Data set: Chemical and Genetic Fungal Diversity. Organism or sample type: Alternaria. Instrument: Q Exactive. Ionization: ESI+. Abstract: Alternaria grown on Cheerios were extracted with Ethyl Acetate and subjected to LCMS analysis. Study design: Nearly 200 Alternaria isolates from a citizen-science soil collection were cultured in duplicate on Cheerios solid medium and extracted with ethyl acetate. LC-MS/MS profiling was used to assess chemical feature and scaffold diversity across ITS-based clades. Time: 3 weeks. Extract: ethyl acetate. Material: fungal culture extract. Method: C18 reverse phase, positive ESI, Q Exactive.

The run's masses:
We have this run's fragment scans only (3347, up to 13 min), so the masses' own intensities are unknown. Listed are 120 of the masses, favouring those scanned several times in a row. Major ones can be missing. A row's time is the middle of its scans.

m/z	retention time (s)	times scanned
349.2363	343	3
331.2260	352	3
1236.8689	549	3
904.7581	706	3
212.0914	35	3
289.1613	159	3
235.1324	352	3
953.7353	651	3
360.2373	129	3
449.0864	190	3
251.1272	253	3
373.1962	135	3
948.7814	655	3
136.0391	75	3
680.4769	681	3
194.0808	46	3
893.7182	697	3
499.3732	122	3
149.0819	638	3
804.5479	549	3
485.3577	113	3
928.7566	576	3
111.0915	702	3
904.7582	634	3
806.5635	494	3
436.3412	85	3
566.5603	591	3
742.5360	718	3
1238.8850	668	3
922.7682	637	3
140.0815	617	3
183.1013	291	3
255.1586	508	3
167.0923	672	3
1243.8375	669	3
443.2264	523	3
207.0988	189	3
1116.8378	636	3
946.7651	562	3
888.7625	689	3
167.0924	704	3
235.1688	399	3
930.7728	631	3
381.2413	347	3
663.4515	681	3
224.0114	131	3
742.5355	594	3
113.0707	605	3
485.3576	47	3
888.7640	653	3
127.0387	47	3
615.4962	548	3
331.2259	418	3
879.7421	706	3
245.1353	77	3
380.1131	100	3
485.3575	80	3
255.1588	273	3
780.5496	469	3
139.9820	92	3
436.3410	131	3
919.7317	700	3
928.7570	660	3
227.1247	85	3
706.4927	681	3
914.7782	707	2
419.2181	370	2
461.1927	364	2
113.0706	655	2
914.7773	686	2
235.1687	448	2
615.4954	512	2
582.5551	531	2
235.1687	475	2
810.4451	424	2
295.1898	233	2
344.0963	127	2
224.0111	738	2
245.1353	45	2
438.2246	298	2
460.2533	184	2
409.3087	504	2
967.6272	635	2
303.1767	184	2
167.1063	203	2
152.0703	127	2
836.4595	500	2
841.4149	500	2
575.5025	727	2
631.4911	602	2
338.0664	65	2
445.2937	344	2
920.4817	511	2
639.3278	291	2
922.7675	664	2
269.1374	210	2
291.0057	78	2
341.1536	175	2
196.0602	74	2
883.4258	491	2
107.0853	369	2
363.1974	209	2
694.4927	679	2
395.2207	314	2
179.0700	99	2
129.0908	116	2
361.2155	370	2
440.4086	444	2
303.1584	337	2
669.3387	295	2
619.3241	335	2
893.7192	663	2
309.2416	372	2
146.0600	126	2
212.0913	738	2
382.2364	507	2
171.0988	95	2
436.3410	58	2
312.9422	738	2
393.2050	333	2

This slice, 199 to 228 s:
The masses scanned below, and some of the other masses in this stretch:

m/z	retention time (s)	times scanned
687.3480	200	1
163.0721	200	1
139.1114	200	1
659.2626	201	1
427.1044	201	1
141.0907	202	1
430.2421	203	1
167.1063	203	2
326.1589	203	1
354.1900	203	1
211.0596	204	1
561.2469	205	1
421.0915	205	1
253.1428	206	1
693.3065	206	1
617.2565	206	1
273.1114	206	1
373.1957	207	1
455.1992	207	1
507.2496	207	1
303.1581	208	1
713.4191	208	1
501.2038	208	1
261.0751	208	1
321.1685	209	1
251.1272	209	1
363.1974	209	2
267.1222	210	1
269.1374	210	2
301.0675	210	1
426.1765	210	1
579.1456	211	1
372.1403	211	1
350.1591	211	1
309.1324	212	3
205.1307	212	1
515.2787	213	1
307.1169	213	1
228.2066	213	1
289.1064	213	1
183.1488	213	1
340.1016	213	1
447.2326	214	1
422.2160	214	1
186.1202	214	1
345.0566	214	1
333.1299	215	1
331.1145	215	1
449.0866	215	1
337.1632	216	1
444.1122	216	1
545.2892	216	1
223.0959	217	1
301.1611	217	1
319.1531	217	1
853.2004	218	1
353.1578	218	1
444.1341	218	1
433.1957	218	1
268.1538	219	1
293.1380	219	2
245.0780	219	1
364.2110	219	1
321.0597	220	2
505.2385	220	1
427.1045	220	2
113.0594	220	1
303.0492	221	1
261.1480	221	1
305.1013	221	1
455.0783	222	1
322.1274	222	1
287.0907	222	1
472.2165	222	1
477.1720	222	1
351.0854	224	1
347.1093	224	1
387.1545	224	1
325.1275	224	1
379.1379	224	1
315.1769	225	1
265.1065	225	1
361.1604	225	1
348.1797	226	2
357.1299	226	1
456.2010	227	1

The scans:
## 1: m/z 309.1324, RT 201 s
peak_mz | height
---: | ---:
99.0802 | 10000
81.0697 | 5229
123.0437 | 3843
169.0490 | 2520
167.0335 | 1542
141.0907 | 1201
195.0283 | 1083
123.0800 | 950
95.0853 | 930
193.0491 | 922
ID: Composition C16H21O6+; not identified further. Estimated probability 1.00.
Annotated peaks: 195.0283 C9H7O5+; 193.0491 C10H9O4+; 169.0490 C8H9O4+; 167.0335 C8H7O4+; 141.0907 C8H13O2+; 123.0800 C8H11O+; 123.0437 C7H7O2+; 99.0802 C6H11O+; 95.0853 C7H11+; 81.0697 C6H9+

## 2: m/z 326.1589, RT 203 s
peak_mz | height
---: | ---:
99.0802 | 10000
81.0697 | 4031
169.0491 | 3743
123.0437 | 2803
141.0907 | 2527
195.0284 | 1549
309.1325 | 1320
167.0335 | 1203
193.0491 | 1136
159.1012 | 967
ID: Tentatively 11-Hydroxycurvularin, CC1CCCC(O)CC(=O)c2c(O)cc(O)cc2CC(=O)O1 (C16H20O6, [M+NH4]+). Estimated probability 0.51.
Possible structures for C16H20O6 [M+NH4]+ (probability): 11-Hydroxycurvularin, CC1CCCC(O)CC(=O)c2c(O)cc(O)cc2CC(=O)O1, p=51%; Sumalactone A, CC(O)CC1CCCC(=O)c2c(O)cc(O)cc2CC(=O)O1, p=4%; Curvulone C, CC1CCCC(CC(=O)c2c(O)cc(O)cc2CC(=O)O)O1, p=3%; not listed, p=42%
Annotated peaks: 309.1325 C16H21O6+ (loss of NH3); 195.0284 C9H7O5+; 193.0491 C10H9O4+; 169.0491 C8H9O4+; 167.0335 C8H7O4+; 159.1012 C8H15O3+; 141.0907 C8H13O2+; 123.0437 C7H7O2+; 99.0802 C6H11O+; 81.0697 C6H9+

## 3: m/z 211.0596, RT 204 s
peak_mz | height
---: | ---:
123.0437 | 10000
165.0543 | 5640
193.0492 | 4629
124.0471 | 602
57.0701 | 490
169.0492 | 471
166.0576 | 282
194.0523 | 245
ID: C10H11O5+; most likely C10H10O5 as [M+H]+. No structure assigned. Estimated probability 0.99.
Annotated peaks: 193.0492 C10H9O4+ (loss of H2O); 169.0492 C8H9O4+ (loss of C2H2O); 165.0543 C9H9O3+ (loss of CH2O2); 123.0437 C7H7O2+ (loss of C3H4O3)

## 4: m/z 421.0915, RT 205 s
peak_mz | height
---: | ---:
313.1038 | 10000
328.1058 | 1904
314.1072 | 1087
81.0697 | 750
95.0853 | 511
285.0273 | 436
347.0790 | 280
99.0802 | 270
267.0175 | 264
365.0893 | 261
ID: Ion formula probably C18H22NaO8S+. Another ion of the same compound would help confirm this. Estimated probability 0.75.
Annotated peaks: 313.1038 C16H18NaO5+; 95.0853 C7H11+; 81.0697 C6H9+

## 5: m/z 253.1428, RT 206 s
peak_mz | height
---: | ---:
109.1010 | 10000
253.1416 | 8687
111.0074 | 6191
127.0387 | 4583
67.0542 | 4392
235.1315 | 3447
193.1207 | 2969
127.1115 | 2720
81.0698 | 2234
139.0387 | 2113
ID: C14H21O4+; most likely C14H20O4 as [M+H]+. No structure assigned. Estimated probability 0.79.
Possible structures for C14H20O4 [M+H]+ (probability): CCC(C)C=C(C)C(O)Cc1cc(O)cc(=O)o1, p=13%; O=c1cc(O)cc(CCCCCCCC2CO2)o1 (in silico), p=12%; 4-hydroxy-6-(2-oxononyl)pyran-2-one, CCCCCCCC(=O)Cc1cc(O)cc(=O)o1, p=7%; 6-(2-cyclohexyl-2-hydroxypropyl)-4-hydroxypyran-2-one, CC(O)(Cc1cc(O)cc(=O)o1)C1CCCCC1, p=6%; not listed, p=62%
Annotated peaks: 253.1416 C14H21O4+ (precursor); 235.1315 C14H19O3+ (loss of H2O); 139.0387 C7H7O3+; 127.1115 C8H15O+; 127.0387 C6H7O3+; 111.0074 C5H3O3+; 109.1010 C8H13+; 81.0698 C6H9+; 67.0542 C5H7+

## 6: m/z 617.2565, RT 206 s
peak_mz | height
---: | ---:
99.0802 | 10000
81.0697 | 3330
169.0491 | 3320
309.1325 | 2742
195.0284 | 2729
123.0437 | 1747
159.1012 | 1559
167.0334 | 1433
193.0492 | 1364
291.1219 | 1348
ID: Comes out with scan 2, and the two masses fit one molecule, C16H20O6, as [M+NH4]+ there and [2M+H]+ here. That would make the ion C32H41O12+.
Annotated peaks: 309.1325 C16H21O6+; 291.1219 C16H19O5+; 195.0284 C9H7O5+; 193.0492 C10H9O4+; 169.0491 C8H9O4+; 167.0334 C8H7O4+; 159.1012 C8H15O3+; 123.0437 C7H7O2+; 99.0802 C6H11O+; 81.0697 C6H9+

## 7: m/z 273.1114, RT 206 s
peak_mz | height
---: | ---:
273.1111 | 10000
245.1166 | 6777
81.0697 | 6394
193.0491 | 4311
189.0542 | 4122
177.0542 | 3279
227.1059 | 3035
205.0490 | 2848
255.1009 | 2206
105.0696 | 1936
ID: Composition C16H17O4+; not identified further. Estimated probability 1.00.
Annotated peaks: 273.1111 C16H17O4+ (precursor); 255.1009 C16H15O3+ (loss of H2O); 245.1166 C15H17O3+ (loss of CO); 227.1059 C15H15O2+ (loss of CH2O2); 205.0490 C11H9O4+ (loss of C5H8); 193.0491 C10H9O4+ (loss of C6H8); 189.0542 C11H9O3+ (loss of C5H8O); 177.0542 C10H9O3+ (loss of C6H8O); 105.0696 C8H9+; 81.0697 C6H9+

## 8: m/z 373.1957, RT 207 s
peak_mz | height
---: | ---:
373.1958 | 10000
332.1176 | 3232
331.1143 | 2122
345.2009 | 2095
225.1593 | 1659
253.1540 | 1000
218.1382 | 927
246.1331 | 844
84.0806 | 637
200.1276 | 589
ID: C17H29N2O7+; most likely C17H28N2O7 as [M+H]+. No structure assigned. Estimated probability 0.80.
Annotated peaks: 373.1958 C17H29N2O7+ (precursor); 345.2009 C16H29N2O6+ (loss of CO); 253.1540 C13H21N2O3+; 246.1331 C11H20NO5+; 225.1593 C12H21N2O2+; 218.1382 C10H20NO4+; 200.1276 C10H18NO3+; 84.0806 C5H10N+

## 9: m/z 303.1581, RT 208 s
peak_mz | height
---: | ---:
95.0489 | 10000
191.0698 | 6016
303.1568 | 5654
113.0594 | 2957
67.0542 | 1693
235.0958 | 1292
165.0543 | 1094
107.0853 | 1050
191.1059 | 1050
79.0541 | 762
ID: Composition C18H23O4+; not identified further. Estimated probability 1.00.
Annotated peaks: 303.1568 C18H23O4+ (precursor); 235.0958 C13H15O4+ (loss of C5H8); 191.1059 C12H15O2+; 191.0698 C11H11O3+; 165.0543 C9H9O3+; 113.0594 C6H9O2+; 107.0853 C8H11+; 95.0489 C6H7O+; 79.0541 C6H7+; 67.0542 C5H7+

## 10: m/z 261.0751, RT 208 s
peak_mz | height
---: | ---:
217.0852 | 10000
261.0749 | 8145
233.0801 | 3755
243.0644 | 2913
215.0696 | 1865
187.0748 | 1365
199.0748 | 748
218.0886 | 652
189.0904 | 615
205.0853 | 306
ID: C14H13O5+; most likely C14H12O5 as [M+H]+. No structure assigned. Estimated probability 0.90.
Possible structures (probability): 1-deoxyrubralactone, COc1cc(O)c2c(=O)oc3c(c2c1)C(C)CC3=O as [M+H]+, p=19%; Alternarienonic acid, COc1cc(O)c(C(=O)O)c(C2=C(C)CC(O)C2=O)c1 as [M+H-H2O]+, p=7%; not listed, p=74%
Annotated peaks: 261.0749 C14H13O5+ (precursor); 243.0644 C14H11O4+ (loss of H2O); 233.0801 C13H13O4+ (loss of CO); 217.0852 C13H13O3+ (loss of CO2); 215.0696 C13H11O3+ (loss of CH2O2); 199.0748 C13H11O2+ (loss of CH2O3); 189.0904 C12H13O2+ (loss of C2O3); 187.0748 C12H11O2+ (loss of C2H2O3)

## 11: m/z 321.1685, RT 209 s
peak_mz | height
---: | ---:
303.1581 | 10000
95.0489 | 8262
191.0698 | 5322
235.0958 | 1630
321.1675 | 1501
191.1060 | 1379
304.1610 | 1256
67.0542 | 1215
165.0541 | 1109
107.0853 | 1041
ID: C18H25O5+; most likely C18H24O5 as [M+H]+. No structure assigned. Estimated probability 0.92.
Annotated peaks: 321.1675 C18H25O5+ (precursor); 303.1581 C18H23O4+ (loss of H2O); 235.0958 C13H15O4+ (loss of C5H10O); 191.1060 C12H15O2+; 191.0698 C11H11O3+; 165.0541 C9H9O3+; 107.0853 C8H11+; 95.0489 C6H7O+; 67.0542 C5H7+

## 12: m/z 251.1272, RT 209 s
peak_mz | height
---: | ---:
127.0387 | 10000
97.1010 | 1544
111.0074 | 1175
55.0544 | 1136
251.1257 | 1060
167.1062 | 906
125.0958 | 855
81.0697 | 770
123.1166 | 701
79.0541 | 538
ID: C14H19O4+; most likely C14H18O4 as [M+H]+. No structure assigned. Estimated probability 0.96.
Possible structures for C14H18O4 [M+H]+ (probability): C=CCCCCCC(=O)Cc1cc(O)cc(=O)o1 (in silico), p=14%; not listed, p=86%
Annotated peaks: 251.1257 C14H19O4+ (precursor); 167.1062 C10H15O2+ (loss of C4H4O2); 127.0387 C6H7O3+; 125.0958 C8H13O+; 123.1166 C9H15+; 111.0074 C5H3O3+; 97.1010 C7H13+; 81.0697 C6H9+; 79.0541 C6H7+; 55.0544 C4H7+

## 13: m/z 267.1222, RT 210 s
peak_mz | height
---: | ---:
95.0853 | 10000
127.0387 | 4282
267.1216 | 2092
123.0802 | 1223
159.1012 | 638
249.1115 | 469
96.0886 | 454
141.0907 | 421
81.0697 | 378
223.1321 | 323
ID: Composition C14H19O5+; not identified further. Estimated probability 0.99.
Annotated peaks: 267.1216 C14H19O5+ (precursor); 249.1115 C14H17O4+ (loss of H2O); 159.1012 C8H15O3+; 141.0907 C8H13O2+; 127.0387 C6H7O3+; 123.0802 C8H11O+; 95.0853 C7H11+

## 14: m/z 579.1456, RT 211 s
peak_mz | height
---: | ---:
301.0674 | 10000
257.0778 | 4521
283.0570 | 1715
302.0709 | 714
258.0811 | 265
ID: Composition C28H28NaO12+; not identified further. Estimated probability 0.97.
Annotated peaks: 301.0674 C14H14NaO6+; 283.0570 C14H12NaO5+; 257.0778 C13H14NaO4+

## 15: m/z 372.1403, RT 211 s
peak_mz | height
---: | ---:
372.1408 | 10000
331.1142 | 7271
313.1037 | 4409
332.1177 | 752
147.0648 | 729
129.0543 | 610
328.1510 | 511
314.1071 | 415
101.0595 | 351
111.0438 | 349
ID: C18H23NNaO6+; most likely C18H23NO6 as [M+Na]+. No structure assigned. Estimated probability 0.94.
Annotated peaks: 372.1408 C18H23NNaO6+ (precursor); 331.1142 C16H20NaO6+ (loss of C2H3N); 328.1510 C17H23NNaO4+ (loss of CO2); 313.1037 C16H18NaO5+ (loss of C2H5NO); 147.0648 C6H11O4+; 129.0543 C6H9O3+; 111.0438 C6H7O2+; 101.0595 C5H9O2+

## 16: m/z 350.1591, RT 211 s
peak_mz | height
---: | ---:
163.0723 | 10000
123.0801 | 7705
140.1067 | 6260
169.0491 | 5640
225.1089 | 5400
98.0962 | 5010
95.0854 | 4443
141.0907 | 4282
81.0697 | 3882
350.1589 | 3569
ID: Elutes with scan 15, and the two masses fit one molecule, C18H23NO6, as [M+Na]+ there and [M+H]+ here. That would make the ion C18H24NO6+.
Annotated peaks: 350.1589 C18H24NO6+ (precursor); 169.0491 C8H9O4+; 141.0907 C8H13O2+; 140.1067 C8H14NO+; 123.0801 C8H11O+; 98.0962 C6H12N+; 95.0854 C7H11+; 81.0697 C6H9+

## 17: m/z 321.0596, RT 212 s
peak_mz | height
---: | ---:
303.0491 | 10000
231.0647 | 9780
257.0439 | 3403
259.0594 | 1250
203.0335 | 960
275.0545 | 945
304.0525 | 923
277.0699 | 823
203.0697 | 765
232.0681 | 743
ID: C15H13O8+; most likely C15H12O8 as [M+H]+. No structure assigned. Estimated probability 0.99. Class: Benzene and substituted derivatives.
Annotated peaks: 303.0491 C15H11O7+ (loss of H2O); 277.0699 C14H13O6+ (loss of CO2); 275.0545 C14H11O6+ (loss of CH2O2); 259.0594 C14H11O5+ (loss of CH2O3); 257.0439 C14H9O5+ (loss of CH2O2 + H2O); 231.0647 C13H11O4+ (loss of C2H2O4); 203.0697 C12H11O3+; 203.0335 C11H7O4+

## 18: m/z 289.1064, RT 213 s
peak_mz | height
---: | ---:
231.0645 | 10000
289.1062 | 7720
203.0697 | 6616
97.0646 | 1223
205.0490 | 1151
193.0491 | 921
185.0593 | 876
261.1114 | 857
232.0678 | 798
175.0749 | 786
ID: Composition C16H17O5+; not identified further. Estimated probability 1.00.
Annotated peaks: 289.1062 C16H17O5+ (precursor); 261.1114 C15H17O4+ (loss of CO); 231.0645 C13H11O4+ (loss of C3H6O); 205.0490 C11H9O4+ (loss of C5H8O); 203.0697 C12H11O3+ (loss of C4H6O2); 193.0491 C10H9O4+ (loss of C6H8O); 185.0593 C12H9O2+; 175.0749 C11H11O2+; 97.0646 C6H9O+

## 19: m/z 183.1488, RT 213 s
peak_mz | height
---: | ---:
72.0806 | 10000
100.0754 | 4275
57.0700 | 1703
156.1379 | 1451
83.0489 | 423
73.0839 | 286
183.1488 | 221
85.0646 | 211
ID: Composition C10H19N2O+; not identified further. Estimated probability 1.00.
Annotated peaks: 183.1488 C10H19N2O+ (precursor); 156.1379 C9H18NO+ (loss of HCN); 100.0754 C5H10NO+ (loss of C5H9N); 83.0489 C5H7O+; 72.0806 C4H10N+; 57.0700 C4H9+

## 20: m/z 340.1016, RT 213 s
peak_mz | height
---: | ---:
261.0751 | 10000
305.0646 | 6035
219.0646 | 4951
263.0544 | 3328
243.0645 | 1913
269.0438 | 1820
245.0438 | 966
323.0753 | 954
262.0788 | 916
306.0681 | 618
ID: Composition C15H18NO8+; not identified further. Estimated probability 1.00.
Annotated peaks: 323.0753 C15H15O8+ (loss of NH3); 305.0646 C15H13O7+ (loss of H2O + NH3); 269.0438 C15H9O5+; 263.0544 C13H11O6+ (loss of C2H7NO2); 261.0751 C14H13O5+ (loss of CH5NO3); 245.0438 C13H9O5+; 243.0645 C14H11O4+; 219.0646 C12H11O4+

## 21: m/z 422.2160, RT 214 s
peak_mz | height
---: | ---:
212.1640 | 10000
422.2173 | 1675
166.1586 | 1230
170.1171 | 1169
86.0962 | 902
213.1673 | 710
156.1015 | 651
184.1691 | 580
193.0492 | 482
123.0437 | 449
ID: Composition C22H32NO7+; not identified further. Estimated probability 0.95. Class: Carboxylic acids and derivatives.
Possible structures for C22H31NO7 [M+H]+ (probability): CCC(C)C(NC1CCCC(C)OC(=O)Cc2cc(O)cc(O)c2C(=O)C1)C(=O)O (in silico), p=6%; CC(C)CC(NC1CCCC(C)OC(=O)Cc2cc(O)cc(O)c2C(=O)C1)C(=O)O (in silico), p=4%; not listed, p=90%
Annotated peaks: 422.2173 C22H32NO7+ (precursor); 212.1640 C12H22NO2+; 193.0492 C10H9O4+; 184.1691 C11H22NO+; 170.1171 C9H16NO2+; 166.1586 C11H20N+; 156.1015 C8H14NO2+; 123.0437 C7H7O2+; 86.0962 C5H12N+

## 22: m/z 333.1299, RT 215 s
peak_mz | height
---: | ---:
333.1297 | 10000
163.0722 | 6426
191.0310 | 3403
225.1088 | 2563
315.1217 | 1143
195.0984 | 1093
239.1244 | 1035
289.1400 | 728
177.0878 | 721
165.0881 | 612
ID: C16H22NaO6+; most likely C16H22O6 as [M+Na]+. No structure assigned. Estimated probability 0.93.
Annotated peaks: 333.1297 C16H22NaO6+ (precursor); 289.1400 C15H22NaO4+ (loss of CO2); 225.1088 C10H18NaO4+; 195.0984 C9H16NaO3+; 191.0310 C8H8NaO4+; 177.0878 C9H14NaO2+; 165.0881 C8H14NaO2+; 163.0722 C8H12NaO2+

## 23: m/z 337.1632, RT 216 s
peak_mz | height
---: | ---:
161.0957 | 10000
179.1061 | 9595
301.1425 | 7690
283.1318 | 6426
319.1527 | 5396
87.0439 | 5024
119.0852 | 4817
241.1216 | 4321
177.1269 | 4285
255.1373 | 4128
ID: C18H25O6+; most likely C18H24O6 as [M+H]+. No structure assigned. Estimated probability 0.79.
Annotated peaks: 319.1527 C18H23O5+ (loss of H2O); 301.1425 C18H21O4+ (loss of 2 H2O); 283.1318 C18H19O3+ (loss of 3 H2O); 255.1373 C17H19O2+; 241.1216 C16H17O2+; 179.1061 C11H15O2+; 177.1269 C12H17O+; 161.0957 C11H13O+; 119.0852 C9H11+; 87.0439 C4H7O2+

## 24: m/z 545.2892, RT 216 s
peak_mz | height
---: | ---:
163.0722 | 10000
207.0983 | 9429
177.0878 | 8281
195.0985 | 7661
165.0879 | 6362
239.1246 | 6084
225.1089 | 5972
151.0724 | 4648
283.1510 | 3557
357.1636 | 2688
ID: No confident match or formula.

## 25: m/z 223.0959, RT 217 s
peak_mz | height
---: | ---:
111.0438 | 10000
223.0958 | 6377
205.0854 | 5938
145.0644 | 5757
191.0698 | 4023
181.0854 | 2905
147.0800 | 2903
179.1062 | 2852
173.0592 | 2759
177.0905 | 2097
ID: Composition C12H15O4+; not identified further. Estimated probability 1.00.
Annotated peaks: 223.0958 C12H15O4+ (precursor); 205.0854 C12H13O3+ (loss of H2O); 191.0698 C11H11O3+ (loss of CH4O); 181.0854 C10H13O3+ (loss of C2H2O); 179.1062 C11H15O2+ (loss of CO2); 177.0905 C11H13O2+ (loss of CH2O2); 173.0592 C11H9O2+; 147.0800 C10H11O+ (loss of C2H4O3); 145.0644 C10H9O+ (loss of C2H6O3); 111.0438 C6H7O2+

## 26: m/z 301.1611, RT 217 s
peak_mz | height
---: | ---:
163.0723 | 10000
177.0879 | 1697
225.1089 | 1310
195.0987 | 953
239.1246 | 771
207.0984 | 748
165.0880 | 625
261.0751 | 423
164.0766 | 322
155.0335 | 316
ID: C11H21N6O4+; most likely C11H20N6O4 as [M+H]+. No structure assigned. Estimated probability 0.94.
Possible structures (probability): COCNc1nc(N(CO)COC)nc(N(CO)COC)n1 as [M+H-H2O]+, p=18%; COCNc1nc(NC(C)=O)nc(N(COC)COC)n1 as [M+H]+, p=7%; COCN(CO)c1nc(NCO)nc(N(COC)COC)n1 as [M+H-H2O]+, p=6%; COCNc1nc(N(C)COC)nc(N(C=O)COC)n1 as [M+H]+, p=4%; not listed, p=65%
Annotated peaks: 239.1246 C9H15N6O2+ (loss of C2H6O2); 225.1089 C8H13N6O2+ (loss of C3H8O2); 207.0984 C8H11N6O+; 195.0987 C7H11N6O+; 165.0880 C6H9N6+; 163.0723 C6H7N6+

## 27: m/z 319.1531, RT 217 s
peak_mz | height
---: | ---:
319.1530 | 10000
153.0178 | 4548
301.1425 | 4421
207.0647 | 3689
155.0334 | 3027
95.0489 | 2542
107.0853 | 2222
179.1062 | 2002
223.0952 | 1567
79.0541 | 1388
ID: Composition C18H23O5+; not identified further. Estimated probability 1.00.
Annotated peaks: 319.1530 C18H23O5+ (precursor); 301.1425 C18H21O4+ (loss of H2O); 223.0952 C12H15O4+ (loss of C6H8O); 207.0647 C11H11O4+; 179.1062 C11H15O2+; 155.0334 C7H7O4+; 153.0178 C7H5O4+; 107.0853 C8H11+; 95.0489 C6H7O+; 79.0541 C6H7+

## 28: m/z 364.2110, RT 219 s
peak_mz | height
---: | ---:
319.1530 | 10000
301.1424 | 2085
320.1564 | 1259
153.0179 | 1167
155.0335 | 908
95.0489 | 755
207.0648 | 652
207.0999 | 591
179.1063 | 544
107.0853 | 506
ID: Composition C20H30NO5+; not identified further. Estimated probability 0.98.
Annotated peaks: 319.1530 C18H23O5+ (loss of C2H7N); 301.1424 C18H21O4+; 207.0648 C11H11O4+; 179.1063 C11H15O2+; 155.0335 C7H7O4+; 153.0179 C7H5O4+; 107.0853 C8H11+; 95.0489 C6H7O+

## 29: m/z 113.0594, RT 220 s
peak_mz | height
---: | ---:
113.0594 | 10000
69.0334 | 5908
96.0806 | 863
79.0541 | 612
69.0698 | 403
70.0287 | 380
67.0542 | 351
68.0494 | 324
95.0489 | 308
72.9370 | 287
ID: Composition C6H9O2+; not identified further. Estimated probability 1.00.
Possible structures for C6H10O3 [M+H-H2O]+ (probability): (Hydroxyethyl)methacrylate, C=C(C)C(=O)OCCO, p=39%; not listed, p=61%
Annotated peaks: 113.0594 C6H9O2+ (precursor); 95.0489 C6H7O+ (loss of H2O); 69.0698 C5H9+ (loss of CO2); 69.0334 C4H5O+ (loss of C2H4O); 67.0542 C5H7+ (loss of CH2O2)

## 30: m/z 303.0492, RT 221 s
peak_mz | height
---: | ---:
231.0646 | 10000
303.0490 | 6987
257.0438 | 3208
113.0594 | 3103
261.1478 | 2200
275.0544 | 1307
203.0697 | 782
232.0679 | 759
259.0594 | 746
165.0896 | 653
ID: Comes out with scan 17, and together they fit one molecule, C15H12O8, as [M+H]+ there and [M+H-H2O]+ here. That would make the ion C15H11O7+.
Annotated peaks: 303.0490 C15H11O7+ (precursor); 275.0544 C14H11O6+ (loss of CO); 259.0594 C14H11O5+ (loss of CO2); 257.0438 C14H9O5+ (loss of CH2O2); 231.0646 C13H11O4+ (loss of C2O3); 203.0697 C12H11O3+ (loss of C3O4)

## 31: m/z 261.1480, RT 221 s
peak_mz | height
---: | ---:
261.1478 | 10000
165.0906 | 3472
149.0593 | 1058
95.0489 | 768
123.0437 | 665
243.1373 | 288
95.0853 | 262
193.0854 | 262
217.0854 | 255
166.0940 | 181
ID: Composition C16H21O3+; not identified further. Estimated probability 0.99.
Annotated peaks: 261.1478 C16H21O3+ (precursor); 243.1373 C16H19O2+ (loss of H2O); 217.0854 C13H13O3+ (loss of C3H8); 193.0854 C11H13O3+ (loss of C5H8); 165.0906 C10H13O2+ (loss of C6H8O); 149.0593 C9H9O2+; 123.0437 C7H7O2+; 95.0853 C7H11+; 95.0489 C6H7O+

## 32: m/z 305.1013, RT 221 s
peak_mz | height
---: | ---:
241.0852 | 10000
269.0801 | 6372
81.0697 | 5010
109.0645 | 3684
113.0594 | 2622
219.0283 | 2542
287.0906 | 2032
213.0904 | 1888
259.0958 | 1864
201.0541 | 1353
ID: Composition C16H17O6+; not identified further. Estimated probability 1.00.
Annotated peaks: 287.0906 C16H15O5+ (loss of H2O); 269.0801 C16H13O4+ (loss of 2 H2O); 259.0958 C15H15O4+ (loss of CH2O2); 241.0852 C15H13O3+ (loss of CH2O2 + H2O); 219.0283 C11H7O5+ (loss of C5H10O); 213.0904 C14H13O2+ (loss of C2H4O4); 201.0541 C12H9O3+; 113.0594 C6H9O2+; 109.0645 C7H9O+; 81.0697 C6H9+

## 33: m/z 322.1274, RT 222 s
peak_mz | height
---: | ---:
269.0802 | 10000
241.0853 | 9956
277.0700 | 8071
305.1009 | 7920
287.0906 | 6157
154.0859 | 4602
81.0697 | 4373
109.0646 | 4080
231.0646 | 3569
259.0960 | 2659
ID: Composition C16H20NO6+; not identified further. Estimated probability 1.00.
Annotated peaks: 305.1009 C16H17O6+ (loss of NH3); 287.0906 C16H15O5+ (loss of H2O + NH3); 277.0700 C14H13O6+ (loss of C2H7N); 269.0802 C16H13O4+ (loss of 2 H2O + NH3); 259.0960 C15H15O4+ (loss of CH5NO2); 241.0853 C15H13O3+; 231.0646 C13H11O4+ (loss of C3H9NO2); 154.0859 C8H12NO2+; 109.0646 C7H9O+; 81.0697 C6H9+

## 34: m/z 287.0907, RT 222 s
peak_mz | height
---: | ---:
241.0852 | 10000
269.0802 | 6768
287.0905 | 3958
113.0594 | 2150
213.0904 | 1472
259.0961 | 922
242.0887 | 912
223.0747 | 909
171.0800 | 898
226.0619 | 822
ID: Ion formula probably C16H15O5+. Estimated probability 0.72.
Annotated peaks: 287.0905 C16H15O5+ (precursor); 269.0802 C16H13O4+ (loss of H2O); 259.0961 C15H15O4+ (loss of CO); 241.0852 C15H13O3+ (loss of CH2O2); 223.0747 C15H11O2+ (loss of CH2O2 + H2O); 213.0904 C14H13O2+ (loss of C2H2O3); 171.0800 C12H11O+; 113.0594 C6H9O2+

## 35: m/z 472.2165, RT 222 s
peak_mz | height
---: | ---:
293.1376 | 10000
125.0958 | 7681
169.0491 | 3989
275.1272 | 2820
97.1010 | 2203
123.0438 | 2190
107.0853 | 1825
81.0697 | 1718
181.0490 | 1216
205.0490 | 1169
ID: C22H34NO10+; most likely C22H30O10 as [M+NH4]+. No structure assigned. Estimated probability 1.00. Class: Organooxygen compounds.
Annotated peaks: 293.1376 C16H21O5+; 275.1272 C16H19O4+; 205.0490 C11H9O4+; 181.0490 C9H9O4+; 169.0491 C8H9O4+; 125.0958 C8H13O+; 123.0438 C7H7O2+; 107.0853 C8H11+; 97.1010 C7H13+; 81.0697 C6H9+

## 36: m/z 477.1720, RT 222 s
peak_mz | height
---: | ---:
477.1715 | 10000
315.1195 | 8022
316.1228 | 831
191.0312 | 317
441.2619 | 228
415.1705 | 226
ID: Comes out with scan 35, and together they fit one molecule, C22H30O10, as [M+NH4]+ there and [M+Na]+ here. The ion is then C22H30NaO10+.
Annotated peaks: 477.1715 C22H30NaO10+ (precursor); 315.1195 C16H20NaO5+

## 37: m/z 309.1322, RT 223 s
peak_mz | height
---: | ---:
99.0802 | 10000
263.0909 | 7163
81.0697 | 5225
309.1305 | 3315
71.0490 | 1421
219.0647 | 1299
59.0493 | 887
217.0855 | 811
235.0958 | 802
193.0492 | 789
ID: C16H21O6+; most likely C16H20O6 as [M+H]+. No structure assigned. Estimated probability 0.96.
Annotated peaks: 309.1305 C16H21O6+ (precursor); 263.0909 C14H15O5+ (loss of C2H6O); 235.0958 C13H15O4+ (loss of C3H6O2); 219.0647 C12H11O4+ (loss of C4H10O2); 217.0855 C13H13O3+ (loss of C3H8O3); 193.0492 C10H9O4+; 99.0802 C6H11O+; 81.0697 C6H9+; 71.0490 C4H7O+; 59.0493 C3H7O+

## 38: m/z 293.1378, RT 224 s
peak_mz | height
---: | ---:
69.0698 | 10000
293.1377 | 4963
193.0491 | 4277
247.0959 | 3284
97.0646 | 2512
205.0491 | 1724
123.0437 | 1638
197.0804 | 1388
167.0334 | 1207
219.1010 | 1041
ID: Composition C16H21O5+; not identified further. Estimated probability 1.00.
Annotated peaks: 293.1377 C16H21O5+ (precursor); 247.0959 C14H15O4+ (loss of C2H6O); 219.1010 C13H15O3+ (loss of C3H6O2); 205.0491 C11H9O4+ (loss of C5H12O); 197.0804 C10H13O4+ (loss of C6H8O); 193.0491 C10H9O4+; 167.0334 C8H7O4+; 123.0437 C7H7O2+; 97.0646 C6H9O+; 69.0698 C5H9+

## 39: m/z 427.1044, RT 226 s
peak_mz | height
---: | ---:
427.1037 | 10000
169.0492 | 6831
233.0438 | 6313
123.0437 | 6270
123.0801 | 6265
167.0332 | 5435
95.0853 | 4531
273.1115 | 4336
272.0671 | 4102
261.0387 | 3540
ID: Composition C19H23O9S+; not identified further. Estimated probability 0.99.
Annotated peaks: 427.1037 C19H23O9S+ (precursor); 273.1115 C16H17O4+; 272.0671 C15H12O5+•; 261.0387 C13H9O6+; 233.0438 C12H9O5+; 169.0492 C8H9O4+; 167.0332 C8H7O4+; 123.0801 C8H11O+; 123.0437 C7H7O2+; 95.0853 C7H11+

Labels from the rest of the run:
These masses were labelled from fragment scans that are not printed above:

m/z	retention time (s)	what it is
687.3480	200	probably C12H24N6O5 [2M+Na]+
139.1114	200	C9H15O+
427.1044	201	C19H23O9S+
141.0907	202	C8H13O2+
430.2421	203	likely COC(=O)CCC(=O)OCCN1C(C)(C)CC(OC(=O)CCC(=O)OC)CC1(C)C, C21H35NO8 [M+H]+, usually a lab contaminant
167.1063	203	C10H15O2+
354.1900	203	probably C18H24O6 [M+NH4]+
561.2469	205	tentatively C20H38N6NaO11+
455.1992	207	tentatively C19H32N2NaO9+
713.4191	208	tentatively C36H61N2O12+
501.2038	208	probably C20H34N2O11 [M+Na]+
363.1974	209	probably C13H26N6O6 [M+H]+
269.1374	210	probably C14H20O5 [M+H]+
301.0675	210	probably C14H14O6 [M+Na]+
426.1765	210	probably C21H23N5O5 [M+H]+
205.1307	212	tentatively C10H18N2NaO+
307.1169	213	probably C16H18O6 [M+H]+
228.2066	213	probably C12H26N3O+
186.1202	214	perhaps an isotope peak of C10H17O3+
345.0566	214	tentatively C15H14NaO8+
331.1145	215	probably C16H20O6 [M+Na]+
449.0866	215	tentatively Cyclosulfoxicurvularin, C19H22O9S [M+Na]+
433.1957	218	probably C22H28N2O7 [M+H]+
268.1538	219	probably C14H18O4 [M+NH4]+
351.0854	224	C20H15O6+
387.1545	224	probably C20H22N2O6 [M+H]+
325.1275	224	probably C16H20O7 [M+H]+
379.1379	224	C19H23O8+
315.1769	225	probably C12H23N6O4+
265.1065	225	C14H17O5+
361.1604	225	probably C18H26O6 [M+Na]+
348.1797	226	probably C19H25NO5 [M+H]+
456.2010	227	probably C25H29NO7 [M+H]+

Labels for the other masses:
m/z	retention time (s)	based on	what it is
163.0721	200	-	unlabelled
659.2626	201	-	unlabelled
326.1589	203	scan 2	tentatively 11-Hydroxycurvularin, C16H20O6 [M+NH4]+
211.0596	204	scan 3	probably C10H10O5 [M+H]+
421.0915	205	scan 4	tentatively C18H22NaO8S+
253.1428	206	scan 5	probably C14H20O4 [M+H]+
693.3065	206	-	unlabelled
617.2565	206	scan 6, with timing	probably [2M+H]+ of the molecule that gives 326.1589 (tentatively 11-Hydroxycurvularin)
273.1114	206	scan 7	C16H17O4+
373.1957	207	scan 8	probably C17H28N2O7 [M+H]+
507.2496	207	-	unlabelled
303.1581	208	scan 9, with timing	probably [M+H-H2O]+ of the molecule that gives 321.1685 (C18H24O5)
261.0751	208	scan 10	probably C14H12O5 [M+H]+
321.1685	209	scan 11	probably C18H24O5 [M+H]+
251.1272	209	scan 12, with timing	probably [M+H-H2O]+ of the molecule that gives 269.1374 (C14H20O5)
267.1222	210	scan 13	C14H19O5+
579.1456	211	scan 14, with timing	probably [2M+Na]+ of the molecule that gives 301.0675 (C14H14O6)
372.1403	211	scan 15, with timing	probably [M+Na]+ of the molecule that gives 350.1591 (C18H23NO6)
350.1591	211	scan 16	probably C18H23NO6 [M+H]+
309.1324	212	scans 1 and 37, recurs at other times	probably C16H20O6 [M+H]+ (perhaps background, or a peak's tail)
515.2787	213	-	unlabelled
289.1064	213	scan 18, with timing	probably [M+H-H2O]+ of the molecule that gives 307.1169 (C16H18O6)
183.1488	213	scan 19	C10H19N2O+
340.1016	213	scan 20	C15H18NO8+
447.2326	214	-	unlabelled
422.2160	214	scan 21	C22H32NO7+
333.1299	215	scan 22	probably C16H22O6 [M+Na]+
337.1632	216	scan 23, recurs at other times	probably C18H24O6 [M+H]+ (perhaps background, or a peak's tail)
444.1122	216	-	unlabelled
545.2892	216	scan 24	unlabelled
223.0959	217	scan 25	C12H15O4+
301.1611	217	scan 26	probably C11H20N6O4 [M+H]+
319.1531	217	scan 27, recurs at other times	C18H23O5+ (perhaps background, or a peak's tail)
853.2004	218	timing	probably [2M+H]+ of the molecule that gives 449.0866 (tentatively Cyclosulfoxicurvularin)
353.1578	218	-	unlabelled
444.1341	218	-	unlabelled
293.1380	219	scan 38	C16H21O5+
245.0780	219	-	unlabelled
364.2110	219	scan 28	C20H30NO5+
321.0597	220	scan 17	probably C15H12O8 [M+H]+
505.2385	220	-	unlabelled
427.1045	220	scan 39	C19H23O9S+
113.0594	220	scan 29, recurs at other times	C6H9O2+ (perhaps background, or a peak's tail)
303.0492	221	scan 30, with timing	probably [M+H-H2O]+ of the molecule that gives 321.0597 (C15H12O8)
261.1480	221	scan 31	C16H21O3+
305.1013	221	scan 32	C16H17O6+
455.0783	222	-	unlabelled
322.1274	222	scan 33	C16H20NO6+
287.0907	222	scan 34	tentatively C16H15O5+
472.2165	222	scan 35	probably C22H30O10 [M+NH4]+
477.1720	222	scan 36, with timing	probably [M+Na]+ of the molecule that gives 472.2165 (C22H30O10)
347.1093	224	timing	probably [M+Na]+ of the molecule that gives 325.1275 (C16H20O7)
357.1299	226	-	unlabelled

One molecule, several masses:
- At 203 s, 2 masses probably come from one molecule, tentatively 11-Hydroxycurvularin (C16H20O6): 326.1589 [M+NH4]+ and 617.2565 [2M+H]+.
- At 209 s, 2 masses probably come from one molecule, C18H24O5: 321.1685 [M+H]+ and 303.1581 [M+H-H2O]+.
- At 210 s, 2 masses probably come from one molecule, C14H20O5: 269.1374 [M+H]+ and 251.1272 [M+H-H2O]+.
- At 210 s, 2 masses probably come from one molecule, C14H14O6: 301.0675 [M+Na]+ and 579.1456 [2M+Na]+.
- At 211 s, 2 masses probably come from one molecule, C18H23NO6: 350.1591 [M+H]+ and 372.1403 [M+Na]+.
- At 213 s, 2 masses probably come from one molecule, C16H18O6: 307.1169 [M+H]+ and 289.1064 [M+H-H2O]+.
- At 215 s, 2 masses probably come from one molecule, tentatively Cyclosulfoxicurvularin (C19H22O9S): 449.0866 [M+Na]+ and 853.2004 [2M+H]+.
- At 220 s, 2 masses probably come from one molecule, C15H12O8: 321.0597 [M+H]+ and 303.0492 [M+H-H2O]+.
- At 222 s, 2 masses probably come from one molecule, C22H30O10: 472.2165 [M+NH4]+ and 477.1720 [M+Na]+.
- At 224 s, 2 masses probably come from one molecule, C16H20O7: 325.1275 [M+H]+ and 347.1093 [M+Na]+.